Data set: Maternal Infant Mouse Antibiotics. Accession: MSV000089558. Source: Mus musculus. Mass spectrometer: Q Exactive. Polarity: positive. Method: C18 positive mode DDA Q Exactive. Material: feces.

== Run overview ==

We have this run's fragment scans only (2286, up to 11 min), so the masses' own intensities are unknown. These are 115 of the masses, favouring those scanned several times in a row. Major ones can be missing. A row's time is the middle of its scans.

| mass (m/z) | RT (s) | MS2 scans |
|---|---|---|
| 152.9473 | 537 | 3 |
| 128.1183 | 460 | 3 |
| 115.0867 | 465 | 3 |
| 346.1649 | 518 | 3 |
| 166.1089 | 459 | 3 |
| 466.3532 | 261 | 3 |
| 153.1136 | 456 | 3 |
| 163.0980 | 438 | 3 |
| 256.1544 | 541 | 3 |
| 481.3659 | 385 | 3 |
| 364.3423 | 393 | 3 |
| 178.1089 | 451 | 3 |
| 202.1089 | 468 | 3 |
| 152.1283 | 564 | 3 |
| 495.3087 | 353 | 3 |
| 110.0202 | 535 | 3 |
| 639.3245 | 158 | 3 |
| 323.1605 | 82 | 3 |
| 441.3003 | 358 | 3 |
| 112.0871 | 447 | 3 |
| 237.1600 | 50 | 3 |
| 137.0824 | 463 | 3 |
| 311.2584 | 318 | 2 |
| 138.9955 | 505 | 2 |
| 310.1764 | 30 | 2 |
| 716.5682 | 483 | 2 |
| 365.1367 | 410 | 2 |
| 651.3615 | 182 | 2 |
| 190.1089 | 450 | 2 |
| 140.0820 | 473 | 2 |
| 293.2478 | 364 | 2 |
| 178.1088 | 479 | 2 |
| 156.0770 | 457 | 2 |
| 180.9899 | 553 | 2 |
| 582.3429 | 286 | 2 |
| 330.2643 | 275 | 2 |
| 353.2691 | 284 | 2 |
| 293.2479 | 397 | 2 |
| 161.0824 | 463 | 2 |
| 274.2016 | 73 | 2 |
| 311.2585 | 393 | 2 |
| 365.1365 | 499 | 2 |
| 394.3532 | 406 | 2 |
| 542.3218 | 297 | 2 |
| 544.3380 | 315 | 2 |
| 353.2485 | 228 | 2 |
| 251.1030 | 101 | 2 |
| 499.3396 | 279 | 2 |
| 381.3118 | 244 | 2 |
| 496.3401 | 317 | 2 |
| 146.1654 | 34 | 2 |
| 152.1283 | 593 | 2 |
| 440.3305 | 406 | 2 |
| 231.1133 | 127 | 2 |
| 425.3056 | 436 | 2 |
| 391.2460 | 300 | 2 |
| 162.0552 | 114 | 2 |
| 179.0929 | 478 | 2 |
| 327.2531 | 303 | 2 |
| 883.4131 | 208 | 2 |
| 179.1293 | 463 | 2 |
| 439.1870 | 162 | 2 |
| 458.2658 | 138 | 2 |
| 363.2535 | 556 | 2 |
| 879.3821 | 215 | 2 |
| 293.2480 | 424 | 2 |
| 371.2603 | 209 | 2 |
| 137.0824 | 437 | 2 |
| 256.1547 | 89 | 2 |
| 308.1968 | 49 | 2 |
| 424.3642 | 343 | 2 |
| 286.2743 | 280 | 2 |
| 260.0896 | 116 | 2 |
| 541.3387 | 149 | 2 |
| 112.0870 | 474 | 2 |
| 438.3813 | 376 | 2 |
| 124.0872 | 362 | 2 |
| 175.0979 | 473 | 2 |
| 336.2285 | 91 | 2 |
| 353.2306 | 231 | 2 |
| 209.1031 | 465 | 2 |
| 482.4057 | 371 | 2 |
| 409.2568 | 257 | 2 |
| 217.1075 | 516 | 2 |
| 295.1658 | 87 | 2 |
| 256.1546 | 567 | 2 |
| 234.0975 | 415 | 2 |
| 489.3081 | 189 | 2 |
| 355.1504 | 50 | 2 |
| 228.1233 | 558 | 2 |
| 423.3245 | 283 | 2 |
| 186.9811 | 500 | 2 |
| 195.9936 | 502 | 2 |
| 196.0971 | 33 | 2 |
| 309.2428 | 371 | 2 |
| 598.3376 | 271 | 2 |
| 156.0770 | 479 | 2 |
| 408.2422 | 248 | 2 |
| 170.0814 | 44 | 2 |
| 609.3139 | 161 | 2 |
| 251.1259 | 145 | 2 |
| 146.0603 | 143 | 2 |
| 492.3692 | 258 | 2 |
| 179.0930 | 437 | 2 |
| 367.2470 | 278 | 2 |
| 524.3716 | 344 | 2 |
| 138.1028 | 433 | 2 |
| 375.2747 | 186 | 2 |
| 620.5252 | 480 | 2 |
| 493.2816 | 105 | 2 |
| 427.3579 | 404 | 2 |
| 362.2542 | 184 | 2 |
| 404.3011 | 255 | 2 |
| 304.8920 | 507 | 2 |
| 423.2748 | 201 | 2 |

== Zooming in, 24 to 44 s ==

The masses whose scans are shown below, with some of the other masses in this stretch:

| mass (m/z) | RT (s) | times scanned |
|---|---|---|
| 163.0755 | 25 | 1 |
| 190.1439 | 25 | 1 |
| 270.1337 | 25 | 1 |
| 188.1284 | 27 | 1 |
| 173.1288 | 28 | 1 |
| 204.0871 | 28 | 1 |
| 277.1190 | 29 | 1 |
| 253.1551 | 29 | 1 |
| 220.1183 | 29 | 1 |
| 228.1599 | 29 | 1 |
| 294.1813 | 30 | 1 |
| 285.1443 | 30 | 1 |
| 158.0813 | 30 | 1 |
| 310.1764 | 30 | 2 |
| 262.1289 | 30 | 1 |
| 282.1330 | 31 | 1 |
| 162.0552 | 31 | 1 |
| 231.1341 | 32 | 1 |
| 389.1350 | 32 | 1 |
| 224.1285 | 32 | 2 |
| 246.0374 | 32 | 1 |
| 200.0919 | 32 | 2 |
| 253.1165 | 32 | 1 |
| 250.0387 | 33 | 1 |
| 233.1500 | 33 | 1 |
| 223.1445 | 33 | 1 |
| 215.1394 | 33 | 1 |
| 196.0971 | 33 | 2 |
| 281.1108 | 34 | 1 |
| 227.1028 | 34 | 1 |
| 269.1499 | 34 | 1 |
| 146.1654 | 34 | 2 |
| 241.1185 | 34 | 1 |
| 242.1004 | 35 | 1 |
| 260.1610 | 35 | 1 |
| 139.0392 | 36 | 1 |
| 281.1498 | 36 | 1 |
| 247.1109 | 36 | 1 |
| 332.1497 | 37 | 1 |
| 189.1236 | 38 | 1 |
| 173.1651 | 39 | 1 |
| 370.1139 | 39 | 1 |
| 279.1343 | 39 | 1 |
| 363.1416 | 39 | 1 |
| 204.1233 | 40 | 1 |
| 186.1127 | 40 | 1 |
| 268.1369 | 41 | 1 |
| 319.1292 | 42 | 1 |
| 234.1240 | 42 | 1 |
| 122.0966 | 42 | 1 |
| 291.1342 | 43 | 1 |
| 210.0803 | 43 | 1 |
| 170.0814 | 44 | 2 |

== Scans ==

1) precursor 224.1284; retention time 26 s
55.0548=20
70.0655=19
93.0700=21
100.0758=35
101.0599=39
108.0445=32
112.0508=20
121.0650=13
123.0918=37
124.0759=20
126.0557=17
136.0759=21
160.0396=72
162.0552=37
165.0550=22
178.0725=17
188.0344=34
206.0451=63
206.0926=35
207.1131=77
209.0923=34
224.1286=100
Best ion formula, uncertain: C12H18NO3+. This scan alone may not settle the call.

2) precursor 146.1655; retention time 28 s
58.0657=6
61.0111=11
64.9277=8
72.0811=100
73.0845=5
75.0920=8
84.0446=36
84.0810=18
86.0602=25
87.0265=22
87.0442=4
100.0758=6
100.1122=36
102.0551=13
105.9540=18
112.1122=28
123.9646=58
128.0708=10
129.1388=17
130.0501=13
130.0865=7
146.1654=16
Likely spermidine, NCCCCNCCCN (C7H19N3, [M+H]+). Much of the strong signal is not assigned to this ion.

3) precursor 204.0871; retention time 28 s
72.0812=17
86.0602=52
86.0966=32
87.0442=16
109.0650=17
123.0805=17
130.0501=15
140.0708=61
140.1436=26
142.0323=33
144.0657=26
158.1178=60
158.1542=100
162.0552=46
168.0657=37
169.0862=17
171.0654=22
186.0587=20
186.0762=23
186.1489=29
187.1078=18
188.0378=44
C8H14NO5+; most likely C8H13NO5 as [M+H]+. No structure assigned.

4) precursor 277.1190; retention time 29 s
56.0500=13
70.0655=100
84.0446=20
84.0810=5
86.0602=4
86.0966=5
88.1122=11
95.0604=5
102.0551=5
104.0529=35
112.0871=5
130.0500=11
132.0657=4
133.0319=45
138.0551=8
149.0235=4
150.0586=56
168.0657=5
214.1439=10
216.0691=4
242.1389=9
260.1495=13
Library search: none. No formula scored well. By mass alone: 138.0551 C7H8NO2+, 130.0500 C5H8NO3+, 95.0604 C5H7N2+, 84.0446 C4H6NO+, 70.0655 C4H8N+, 56.0500 C3H6N+.

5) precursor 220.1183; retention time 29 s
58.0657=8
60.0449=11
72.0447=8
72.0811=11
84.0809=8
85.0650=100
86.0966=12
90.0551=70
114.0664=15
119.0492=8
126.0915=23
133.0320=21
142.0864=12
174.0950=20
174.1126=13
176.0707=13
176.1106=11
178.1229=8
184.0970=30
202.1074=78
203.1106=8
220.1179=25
[M+H]+ of C9H17NO5; best candidate, uncertain: pantothenic acid, CC(C)(CO)C(O)C(=O)NCCC(=O)O.
Assigned peaks: 58.0657: C3H8N+ (loss of C6H10O5) | 60.0449: C2H6NO+ (loss of C7H12O4) | 72.0447: C3H6NO+ (loss of C6H12O4) | 72.0811: C4H10N+ (loss of C5H8O5) | 84.0809: C5H10N+ (loss of C4H8O5) | 85.0650: C5H9O+ (loss of C4H9NO4) | 86.0966: C5H12N+ (loss of C4H6O5) | 90.0551: C3H8NO2+ (loss of C6H10O3) | 119.0492: C8H7O+ | 126.0915: C7H12NO+ (loss of C2H6O4) | 142.0864: C7H12NO2+ (loss of C2H6O3) | 174.1126: C8H16NO3+ (loss of CH2O2) | 184.0970: C9H14NO3+ (loss of 2 H2O) | 202.1074: C9H16NO4+ (loss of H2O) | 220.1179: C9H18NO5+ (precursor)
Structure candidates for C9H17NO5 [M+H]+, most likely first: pantothenic acid, CC(C)(CO)C(O)C(=O)NCCC(=O)O (66%) | CC(C)(CO)C(O)C(=O)OCCC(N)=O (4%) | other (30%)

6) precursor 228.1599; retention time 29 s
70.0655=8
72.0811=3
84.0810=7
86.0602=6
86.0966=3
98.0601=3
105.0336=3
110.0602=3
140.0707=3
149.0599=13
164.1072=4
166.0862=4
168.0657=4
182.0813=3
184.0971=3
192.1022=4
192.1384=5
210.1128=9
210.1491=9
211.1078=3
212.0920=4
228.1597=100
Best ion formula, uncertain: C12H22NO3+.
Assigned peaks: 70.0655: C4H8N+ (loss of C8H14O3) | 72.0811: C4H10N+ (loss of C8H12O3) | 84.0810: C5H10N+ (loss of C7H12O3) | 86.0602: C4H8NO+ (loss of C8H14O2) | 86.0966: C5H12N+ (loss of C7H10O3) | 98.0601: C5H8NO+ (loss of C7H14O2) | 105.0336: C7H5O+ | 110.0602: C6H8NO+ (loss of C6H14O2) | 140.0707: C7H10NO2+ (loss of C5H12O) | 164.1072: C10H14NO+ | 166.0862: C9H12NO2+ | 184.0971: C9H14NO3+ (loss of C3H8) | 192.1384: C12H18NO+ (loss of 2 H2O) | 210.1491: C12H20NO2+ (loss of H2O) | 228.1597: C12H22NO3+ (precursor)

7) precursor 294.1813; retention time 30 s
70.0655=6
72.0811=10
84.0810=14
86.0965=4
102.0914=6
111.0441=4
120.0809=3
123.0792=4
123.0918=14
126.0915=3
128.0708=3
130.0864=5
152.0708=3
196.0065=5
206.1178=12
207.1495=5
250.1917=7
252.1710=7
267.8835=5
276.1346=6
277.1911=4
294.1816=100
Best ion formula, uncertain: C15H24N3O3+. This scan alone may not settle the call.
Assigned peaks: 70.0655: C4H8N+ | 72.0811: C4H10N+ | 84.0810: C5H10N+ | 86.0965: C5H12N+ | 102.0914: C5H12NO+ (loss of C10H12N2O2) | 111.0441: C6H7O2+ (loss of C9H17N3O) | 120.0809: C8H10N+ (loss of C7H14N2O3) | 123.0792: C6H9N3+• | 123.0918: C7H11N2+ (loss of C8H13NO3) | 126.0915: C7H12NO+ (loss of C8H12N2O2) | 128.0708: C6H10NO2+ (loss of C9H14N2O) | 130.0864: C6H12NO2+ (loss of C9H12N2O) | 152.0708: C8H10NO2+ (loss of C7H14N2O) | 206.1178: C12H16NO2+ (loss of C3H8N2O) | 207.1495: C12H19N2O+ (loss of C3H5NO2) | 250.1917: C14H24N3O+ (loss of CO2) | 252.1710: C13H22N3O2+ (loss of C2H2O) | 294.1816: C15H24N3O3+ (precursor)
Structure candidates for C15H23N3O3 [M+H]+, most likely first: Lysylphenylalanine, NCCCCC(N)C(=O)NC(Cc1ccccc1)C(=O)O (8%) | phenylalanyllysine, NCCCCC(NC(=O)C(N)Cc1ccccc1)C(=O)O (8%) | other (84%)

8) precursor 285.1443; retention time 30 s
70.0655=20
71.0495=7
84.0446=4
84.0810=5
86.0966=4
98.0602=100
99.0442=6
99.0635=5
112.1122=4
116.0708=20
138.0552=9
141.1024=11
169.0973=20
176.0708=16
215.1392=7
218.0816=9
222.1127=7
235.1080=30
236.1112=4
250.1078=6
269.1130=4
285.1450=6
Best ion formula, uncertain: C13H21N2O5+.
Assigned peaks: 70.0655: C4H8N+ | 71.0495: C4H7O+ | 84.0446: C4H6NO+ | 84.0810: C5H10N+ | 98.0602: C5H8NO+ (loss of C8H13NO4) | 99.0442: C5H7O2+ (loss of C8H14N2O3) | 116.0708: C5H10NO2+ (loss of C8H11NO3) | 138.0552: C7H8NO2+ (loss of C6H13NO3) | 141.1024: C7H13N2O+ (loss of C6H8O4) | 169.0973: C8H13N2O2+ (loss of C5H8O3) | 176.0708: C10H10NO2+ | 215.1392: C10H19N2O3+ (loss of C3H2O2) | 218.0816: C12H12NO3+ | 222.1127: C12H16NO3+ (loss of CH5NO2) | 235.1080: C12H15N2O3+ | 250.1078: C13H16NO4+ (loss of H2O + NH3) | 269.1130: C12H17N2O5+ (loss of CH4) | 285.1450: C13H21N2O5+ (precursor)

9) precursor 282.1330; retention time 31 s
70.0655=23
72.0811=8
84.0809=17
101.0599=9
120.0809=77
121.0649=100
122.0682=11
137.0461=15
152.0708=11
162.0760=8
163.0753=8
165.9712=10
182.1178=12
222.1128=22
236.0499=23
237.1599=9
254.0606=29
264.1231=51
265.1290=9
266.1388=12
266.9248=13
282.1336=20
Best ion formula, uncertain: C14H20NO5+. This scan alone may not settle the call.
Assigned peaks: 70.0655: C4H8N+ | 72.0811: C4H10N+ | 84.0809: C5H10N+ (loss of C9H10O5) | 101.0599: C5H9O2+ (loss of C9H11NO3) | 120.0809: C8H10N+ (loss of C6H10O5) | 121.0649: C8H9O+ (loss of C6H11NO4) | 152.0708: C8H10NO2+ (loss of C6H10O3) | 162.0760: C6H12NO4+ (loss of C8H8O) | 163.0753: C10H11O2+ (loss of C4H9NO3) | 182.1178: C10H16NO2+ (loss of C4H4O3) | 222.1128: C12H16NO3+ (loss of C2H4O2) | 264.1231: C14H18NO4+ (loss of H2O) | 282.1336: C14H20NO5+ (precursor)

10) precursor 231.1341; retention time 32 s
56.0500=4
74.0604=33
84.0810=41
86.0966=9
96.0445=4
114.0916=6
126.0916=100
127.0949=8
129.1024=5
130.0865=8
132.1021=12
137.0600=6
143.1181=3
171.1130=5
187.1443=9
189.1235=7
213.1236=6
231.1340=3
Likely N,N'-Diacetyl-lysine, CC(=O)NCCCCC(NC(C)=O)C(=O)O (C10H18N2O4, [M+H]+).
Assigned peaks: 74.0604: C3H8NO+ (loss of C7H11NO3) | 84.0810: C5H10N+ (loss of C5H9NO4) | 86.0966: C5H12N+ (loss of C5H7NO4) | 114.0916: C6H12NO+ (loss of C4H7NO3) | 126.0916: C7H12NO+ (loss of C3H7NO3) | 129.1024: C6H13N2O+ (loss of C4H6O3) | 130.0865: C6H12NO2+ (loss of C4H7NO2) | 132.1021: C6H14NO2+ (loss of C4H5NO2) | 137.0600: C8H9O2+ | 171.1130: C8H15N2O2+ (loss of C2H4O2) | 187.1443: C9H19N2O2+ (loss of CO2) | 189.1235: C8H17N2O3+ (loss of C2H2O) | 213.1236: C10H17N2O3+ (loss of H2O) | 231.1340: C10H19N2O4+ (precursor)
Structure candidates for C10H18N2O4 [M+H]+, most likely first: N,N'-Diacetyl-lysine, CC(=O)NCCCCC(NC(C)=O)C(=O)O (74%) | other (26%)

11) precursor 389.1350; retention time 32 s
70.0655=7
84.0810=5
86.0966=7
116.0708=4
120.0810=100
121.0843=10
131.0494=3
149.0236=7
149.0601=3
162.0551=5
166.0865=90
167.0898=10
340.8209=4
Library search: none. Candidate ion formulas, none certain: C19H21N2O7+, score 0.59. Top candidate: [M+H]+ of C19H20N2O7. Under C19H21N2O7+: assigned product ions: 166.0865 C9H12NO2+, 162.0551 C9H8NO2+, 149.0236 C8H5O3+, 120.0810 C8H10N+, 86.0966 C5H12N+, 84.0810 C5H10N+, 70.0655 C4H8N+.

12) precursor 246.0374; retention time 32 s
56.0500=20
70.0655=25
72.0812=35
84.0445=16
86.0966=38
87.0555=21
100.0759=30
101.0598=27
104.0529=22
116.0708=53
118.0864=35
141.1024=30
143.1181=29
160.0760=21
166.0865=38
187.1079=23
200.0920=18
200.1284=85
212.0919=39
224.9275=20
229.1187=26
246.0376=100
Composition C10H9NNaO5+; not identified further. This ion alone may not settle the call. Much of the strong signal is not assigned to this ion.

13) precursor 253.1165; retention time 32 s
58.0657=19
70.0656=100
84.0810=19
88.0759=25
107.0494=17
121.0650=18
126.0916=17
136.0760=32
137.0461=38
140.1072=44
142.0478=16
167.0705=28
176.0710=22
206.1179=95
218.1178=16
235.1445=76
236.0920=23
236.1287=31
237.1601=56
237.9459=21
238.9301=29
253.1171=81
Appears at about the same time as scan 10, and together they fit one molecule, C10H18N2O4, as [M+H]+ there and [M+Na]+ here. The ion is then C10H18N2NaO4+.
Assigned peaks: 58.0657: C3H8N+ (loss of C7H10NNaO4) | 70.0656: C4H8N+ (loss of C6H10NNaO4) | 84.0810: C5H10N+ (loss of C5H8NNaO4) | 88.0759: C4H10NO+ (loss of C6H8NNaO3) | 107.0494: C7H7O+ | 121.0650: C8H9O+ | 126.0916: C7H12NO+ (loss of C3H6NNaO3) | 136.0760: C8H10NO+ | 140.1072: C8H14NO+ (loss of C2H4NNaO3) | 142.0478: C4H9NNaO3+ (loss of C6H9NO) | 167.0705: C9H11O3+ | 176.0710: C10H10NO2+ | 253.1171: C10H18N2NaO4+ (precursor)

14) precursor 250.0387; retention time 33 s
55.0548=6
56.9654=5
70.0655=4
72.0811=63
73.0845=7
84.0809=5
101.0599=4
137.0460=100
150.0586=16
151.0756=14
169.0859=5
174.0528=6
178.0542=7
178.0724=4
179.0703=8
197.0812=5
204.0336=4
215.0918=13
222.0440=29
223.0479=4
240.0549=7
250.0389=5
Reads as calcium adduct ion (CaC10H12NO4+). This scan alone may not settle the call.

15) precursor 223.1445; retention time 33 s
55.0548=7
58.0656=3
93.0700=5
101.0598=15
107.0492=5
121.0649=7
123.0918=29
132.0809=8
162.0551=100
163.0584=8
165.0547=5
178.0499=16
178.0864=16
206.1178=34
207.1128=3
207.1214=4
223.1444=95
C12H19N2O2+; most likely C12H15NO2 as [M+NH4]+. No structure assigned.

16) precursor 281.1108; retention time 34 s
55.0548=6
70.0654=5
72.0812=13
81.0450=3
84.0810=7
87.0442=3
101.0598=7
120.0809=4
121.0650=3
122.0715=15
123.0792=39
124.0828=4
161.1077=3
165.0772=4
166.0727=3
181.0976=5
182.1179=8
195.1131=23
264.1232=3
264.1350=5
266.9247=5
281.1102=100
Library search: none. No formula scored well. By mass alone: 166.0727 C6H8N5O+, 122.0715 C6H8N3+, 121.0650 C8H9O+, 120.0809 C8H10N+, 101.0598 C5H9O2+, 87.0442 C4H7O2+, 84.0810 C5H10N+, 81.0450 C4H5N2+, 72.0812 C4H10N+, 70.0654 C4H8N+, 55.0548 C4H7+.

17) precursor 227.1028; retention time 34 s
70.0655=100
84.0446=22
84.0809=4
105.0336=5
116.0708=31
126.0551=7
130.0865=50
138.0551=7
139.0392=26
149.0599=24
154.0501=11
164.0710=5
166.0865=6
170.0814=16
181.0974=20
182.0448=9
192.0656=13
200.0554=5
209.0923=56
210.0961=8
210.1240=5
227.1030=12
[M+H]+ of C10H14N2O4; a weak lead is PyroGlu-Pro, O=C1CCC(C(=O)N2CCCC2C(=O)O)N1 or something close to it.
Assigned peaks: 70.0655: C4H8N+ (loss of C6H7NO4) | 84.0446: C4H6NO+ (loss of C6H9NO3) | 84.0809: C5H10N+ (loss of C5H5NO4) | 105.0336: C7H5O+ (loss of C3H10N2O3) | 116.0708: C5H10NO2+ (loss of C5H5NO2) | 126.0551: C6H8NO2+ (loss of C4H7NO2) | 130.0865: C6H12NO2+ (loss of C4H3NO2) | 138.0551: C7H8NO2+ (loss of C3H7NO2) | 139.0392: C7H7O3+ (loss of C3H8N2O) | 149.0599: C9H9O2+ (loss of CH6N2O2) | 154.0501: C7H8NO3+ (loss of C3H7NO) | 164.0710: C9H10NO2+ (loss of CH5NO2) | 166.0865: C9H12NO2+ (loss of CH3NO2) | 170.0814: C8H12NO3+ (loss of C2H3NO) | 181.0974: C9H13N2O2+ (loss of CH2O2) | 182.0448: C8H8NO4+ (loss of C2H7N) | 192.0656: C10H10NO3+ (loss of H2O + NH3) | 209.0923: C10H13N2O3+ (loss of H2O) | 227.1030: C10H15N2O4+ (precursor)

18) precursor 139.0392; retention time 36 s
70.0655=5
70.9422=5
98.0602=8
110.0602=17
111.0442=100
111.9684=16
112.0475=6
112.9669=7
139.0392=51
C7H7O3+; most likely C7H6O3 as [M+H]+. No structure assigned.
Assigned peaks: 111.0442: C6H7O2+ (loss of CO) | 139.0392: C7H7O3+ (precursor)
Structure candidates for C7H6O3 [M+H]+, most likely first: COC1=CC(=O)C=CC1=O (11%) | 4-methoxycyclohexa-3,5-diene-1,2-dione, COC1=CC(=O)C(=O)C=C1 (10%) | 2,5-Dihydroxybenzaldehyde, O=Cc1cc(O)ccc1O (5%) | 2-hydroxy-5-methylcyclohexa-2,5-diene-1,4-dione, CC1=CC(=O)C(O)=CC1=O (5%) | other (69%)

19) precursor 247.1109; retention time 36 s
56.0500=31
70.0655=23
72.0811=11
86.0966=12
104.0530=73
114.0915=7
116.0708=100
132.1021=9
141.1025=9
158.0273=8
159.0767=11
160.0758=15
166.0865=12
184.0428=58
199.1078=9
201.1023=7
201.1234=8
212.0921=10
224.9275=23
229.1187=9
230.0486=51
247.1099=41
[M+H]+ of C10H18N2O3S; probably Methionylproline, CSCCC(N)C(=O)N1CCCC1C(=O)O or a near isomer. Likely class: Carboxylic acids and derivatives.
Assigned peaks: 56.0500: C3H6N+ (loss of C7H13NO3S) | 70.0655: C4H8N+ (loss of C6H11NO3S) | 72.0811: C4H10N+ (loss of C6H9NO3S) | 86.0966: C5H12N+ (loss of C5H7NO3S) | 104.0530: C4H10NS+ (loss of C6H9NO3) | 114.0915: C6H12NO+ (loss of C4H7NO2S) | 116.0708: C5H10NO2+ (loss of C5H9NOS) | 132.1021: C6H14NO2+ (loss of C4H5NOS) | 141.1025: C7H13N2O+ (loss of C3H6O2S) | 158.0273: C6H8NO2S+ (loss of C4H11NO) | 159.0767: C6H11N2O3+ (loss of C4H8S) | 160.0758: C10H10NO+ | 166.0865: C9H12NO2+ | 184.0428: C8H10NO2S+ | 199.1078: C9H15N2O3+ (loss of CH4S) | 201.1234: C9H17N2O3+ (loss of CH2S) | 247.1099: C10H19N2O3S+ (precursor)

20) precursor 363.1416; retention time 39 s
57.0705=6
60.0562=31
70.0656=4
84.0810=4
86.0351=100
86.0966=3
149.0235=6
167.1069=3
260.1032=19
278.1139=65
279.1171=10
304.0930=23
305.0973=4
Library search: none. No formula scored well. By mass alone: 57.0705 C4H9+.

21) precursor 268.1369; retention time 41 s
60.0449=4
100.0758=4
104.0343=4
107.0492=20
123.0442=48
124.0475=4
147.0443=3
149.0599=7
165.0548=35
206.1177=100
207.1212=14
Best ion formula, uncertain: C14H22NO2S+.
Assigned peaks: 60.0449: C2H6NO+ | 107.0492: C7H7O+ (loss of C7H15NOS) | 123.0442: C7H7O2+ (loss of C7H15NS) | 149.0599: C9H9O2+ (loss of C5H13NS) | 206.1177: C12H16NO2+ (loss of C2H6S)
Structure candidates for C14H22NO2S [M]+, most likely first: C[S+](C)CCCNC(=O)CCc1ccc(O)cc1 (in silico) (18%) | other (82%)

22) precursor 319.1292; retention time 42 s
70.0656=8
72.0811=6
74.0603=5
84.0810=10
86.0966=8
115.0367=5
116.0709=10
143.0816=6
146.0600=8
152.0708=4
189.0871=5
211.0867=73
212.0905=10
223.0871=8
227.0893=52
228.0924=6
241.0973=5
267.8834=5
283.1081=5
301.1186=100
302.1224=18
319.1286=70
C16H19N2O5+; most likely C16H18N2O5 as [M+H]+. No structure assigned.
Assigned peaks: 70.0656: C4H8N+ | 72.0811: C4H10N+ | 74.0603: C3H8NO+ | 84.0810: C5H10N+ | 86.0966: C5H12N+ | 116.0709: C5H10NO2+ | 143.0816: C6H11N2O2+ (loss of C10H8O3) | 146.0600: C9H8NO+ (loss of C7H11NO4) | 189.0871: C7H13N2O4+ (loss of C9H6O) | 211.0867: C13H11N2O+ (loss of C3H8O4) | 223.0871: C14H11N2O+ | 241.0973: C14H13N2O2+ (loss of C2H6O3) | 283.1081: C16H15N2O3+ (loss of 2 H2O) | 301.1186: C16H17N2O4+ (loss of H2O) | 319.1286: C16H19N2O5+ (precursor)
Structure candidates for C16H18N2O5 [M+H]+, most likely first: 1-(9H-pyrido[3,4-b]indol-1-yl)pentane-1,2,3,4,5-pentol, OCC(O)C(O)C(O)C(O)c1nccc2c1[nH]c1ccccc12 (in silico) (11%) | OCc1cc2c([nH]c3ccccc32)c(C(O)C(O)C(O)CO)n1 (6%) | 1-(1H-perimidin-2-yl)pentane-1,2,3,4,5-pentol, OCC(O)C(O)C(O)C(O)C1=Nc2cccc3cccc(c23)N1 (4%) | other (79%)

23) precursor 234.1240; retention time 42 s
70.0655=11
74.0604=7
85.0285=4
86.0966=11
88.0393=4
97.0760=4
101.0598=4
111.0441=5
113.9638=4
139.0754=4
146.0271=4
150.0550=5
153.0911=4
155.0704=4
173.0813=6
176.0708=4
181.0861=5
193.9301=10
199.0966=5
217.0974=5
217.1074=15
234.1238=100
C12H16N3O2+; most likely C12H15N3O2 as [M+H]+. No structure assigned. This scan alone may not settle the call.
Assigned peaks: 70.0655: C4H8N+ (loss of C8H8N2O2) | 74.0604: C3H8NO+ (loss of C9H8N2O) | 85.0285: C4H5O2+ (loss of C8H11N3) | 86.0966: C5H12N+ (loss of C7H4N2O2) | 88.0393: C3H6NO2+ (loss of C9H10N2) | 97.0760: C5H9N2+ (loss of C7H7NO2) | 101.0598: C5H9O2+ (loss of C7H7N3) | 111.0441: C6H7O2+ (loss of C6H9N3) | 139.0754: C8H11O2+ (loss of C4H5N3) | 150.0550: C8H8NO2+ (loss of C4H8N2) | 153.0911: C9H13O2+ (loss of C3H3N3) | 176.0708: C10H10NO2+ (loss of C2H6N2) | 217.0974: C12H13N2O2+ (loss of NH3) | 234.1238: C12H16N3O2+ (precursor)

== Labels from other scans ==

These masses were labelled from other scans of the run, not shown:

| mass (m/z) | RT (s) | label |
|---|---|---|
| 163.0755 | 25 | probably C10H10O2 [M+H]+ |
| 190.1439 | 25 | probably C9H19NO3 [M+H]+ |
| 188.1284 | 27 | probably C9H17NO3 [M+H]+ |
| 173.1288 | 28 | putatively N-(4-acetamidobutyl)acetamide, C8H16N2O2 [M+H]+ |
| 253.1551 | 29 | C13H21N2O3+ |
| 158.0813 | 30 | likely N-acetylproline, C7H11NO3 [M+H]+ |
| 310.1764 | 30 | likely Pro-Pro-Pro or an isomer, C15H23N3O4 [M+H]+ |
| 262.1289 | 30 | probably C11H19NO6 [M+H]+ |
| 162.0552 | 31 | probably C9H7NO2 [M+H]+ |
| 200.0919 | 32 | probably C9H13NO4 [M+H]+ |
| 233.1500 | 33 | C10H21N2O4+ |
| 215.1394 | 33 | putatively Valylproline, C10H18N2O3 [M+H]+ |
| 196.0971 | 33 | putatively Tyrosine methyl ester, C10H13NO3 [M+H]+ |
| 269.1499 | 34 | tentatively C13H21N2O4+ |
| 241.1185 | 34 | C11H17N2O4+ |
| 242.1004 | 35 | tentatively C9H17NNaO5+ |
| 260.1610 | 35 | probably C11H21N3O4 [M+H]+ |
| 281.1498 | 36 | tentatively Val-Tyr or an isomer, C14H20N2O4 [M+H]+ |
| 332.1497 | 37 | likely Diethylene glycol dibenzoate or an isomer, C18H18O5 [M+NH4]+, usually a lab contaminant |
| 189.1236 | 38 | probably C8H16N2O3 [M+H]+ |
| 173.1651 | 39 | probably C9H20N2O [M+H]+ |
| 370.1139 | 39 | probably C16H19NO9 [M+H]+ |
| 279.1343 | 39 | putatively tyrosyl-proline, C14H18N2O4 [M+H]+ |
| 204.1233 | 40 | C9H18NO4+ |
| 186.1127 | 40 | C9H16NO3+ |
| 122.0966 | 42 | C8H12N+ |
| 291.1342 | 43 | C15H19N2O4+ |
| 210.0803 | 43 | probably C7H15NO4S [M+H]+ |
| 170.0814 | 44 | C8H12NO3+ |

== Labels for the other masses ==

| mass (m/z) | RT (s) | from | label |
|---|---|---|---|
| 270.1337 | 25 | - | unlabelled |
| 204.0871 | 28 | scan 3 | probably C8H13NO5 [M+H]+ |
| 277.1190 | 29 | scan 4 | unlabelled |
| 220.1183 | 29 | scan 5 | tentatively pantothenic acid, C9H17NO5 [M+H]+ |
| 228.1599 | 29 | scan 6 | tentatively C12H22NO3+ |
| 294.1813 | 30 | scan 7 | tentatively C15H24N3O3+ |
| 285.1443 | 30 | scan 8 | tentatively C13H21N2O5+ |
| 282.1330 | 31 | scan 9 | tentatively C14H20NO5+ |
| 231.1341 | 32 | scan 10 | likely N,N'-Diacetyl-lysine, C10H18N2O4 [M+H]+ |
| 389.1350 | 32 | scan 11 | unlabelled |
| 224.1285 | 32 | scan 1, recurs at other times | tentatively C12H18NO3+ (perhaps background, or a peak's tail) |
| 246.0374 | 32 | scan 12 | probably C10H9NNaO5+ (the spectrum may be mixed) |
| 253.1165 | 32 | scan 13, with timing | probably [M+Na]+ of the molecule that gives 231.1341 (likely N,N'-Diacetyl-lysine) |
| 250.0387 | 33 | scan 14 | probably a calcium adduct ion |
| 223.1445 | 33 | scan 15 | probably C12H15NO2 [M+NH4]+ |
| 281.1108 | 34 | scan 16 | unlabelled |
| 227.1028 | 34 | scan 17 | tentatively PyroGlu-Pro or an isomer, C10H14N2O4 [M+H]+ |
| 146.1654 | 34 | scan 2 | likely spermidine, C7H19N3 [M+H]+ (the spectrum may be mixed) |
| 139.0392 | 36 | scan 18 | probably C7H6O3 [M+H]+ |
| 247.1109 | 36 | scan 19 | likely Methionylproline or an isomer, C10H18N2O3S [M+H]+ |
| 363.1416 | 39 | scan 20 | unlabelled |
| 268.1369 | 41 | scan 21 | tentatively C14H22NO2S+ |
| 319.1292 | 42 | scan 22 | probably C16H18N2O5 [M+H]+ |
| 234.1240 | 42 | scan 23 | probably C12H15N3O2 [M+H]+ |

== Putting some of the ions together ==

- At 32 s, 2 masses probably come from one molecule, likely N,N'-Diacetyl-lysine (C10H18N2O4): 231.1341 [M+H]+ and 253.1165 [M+Na]+.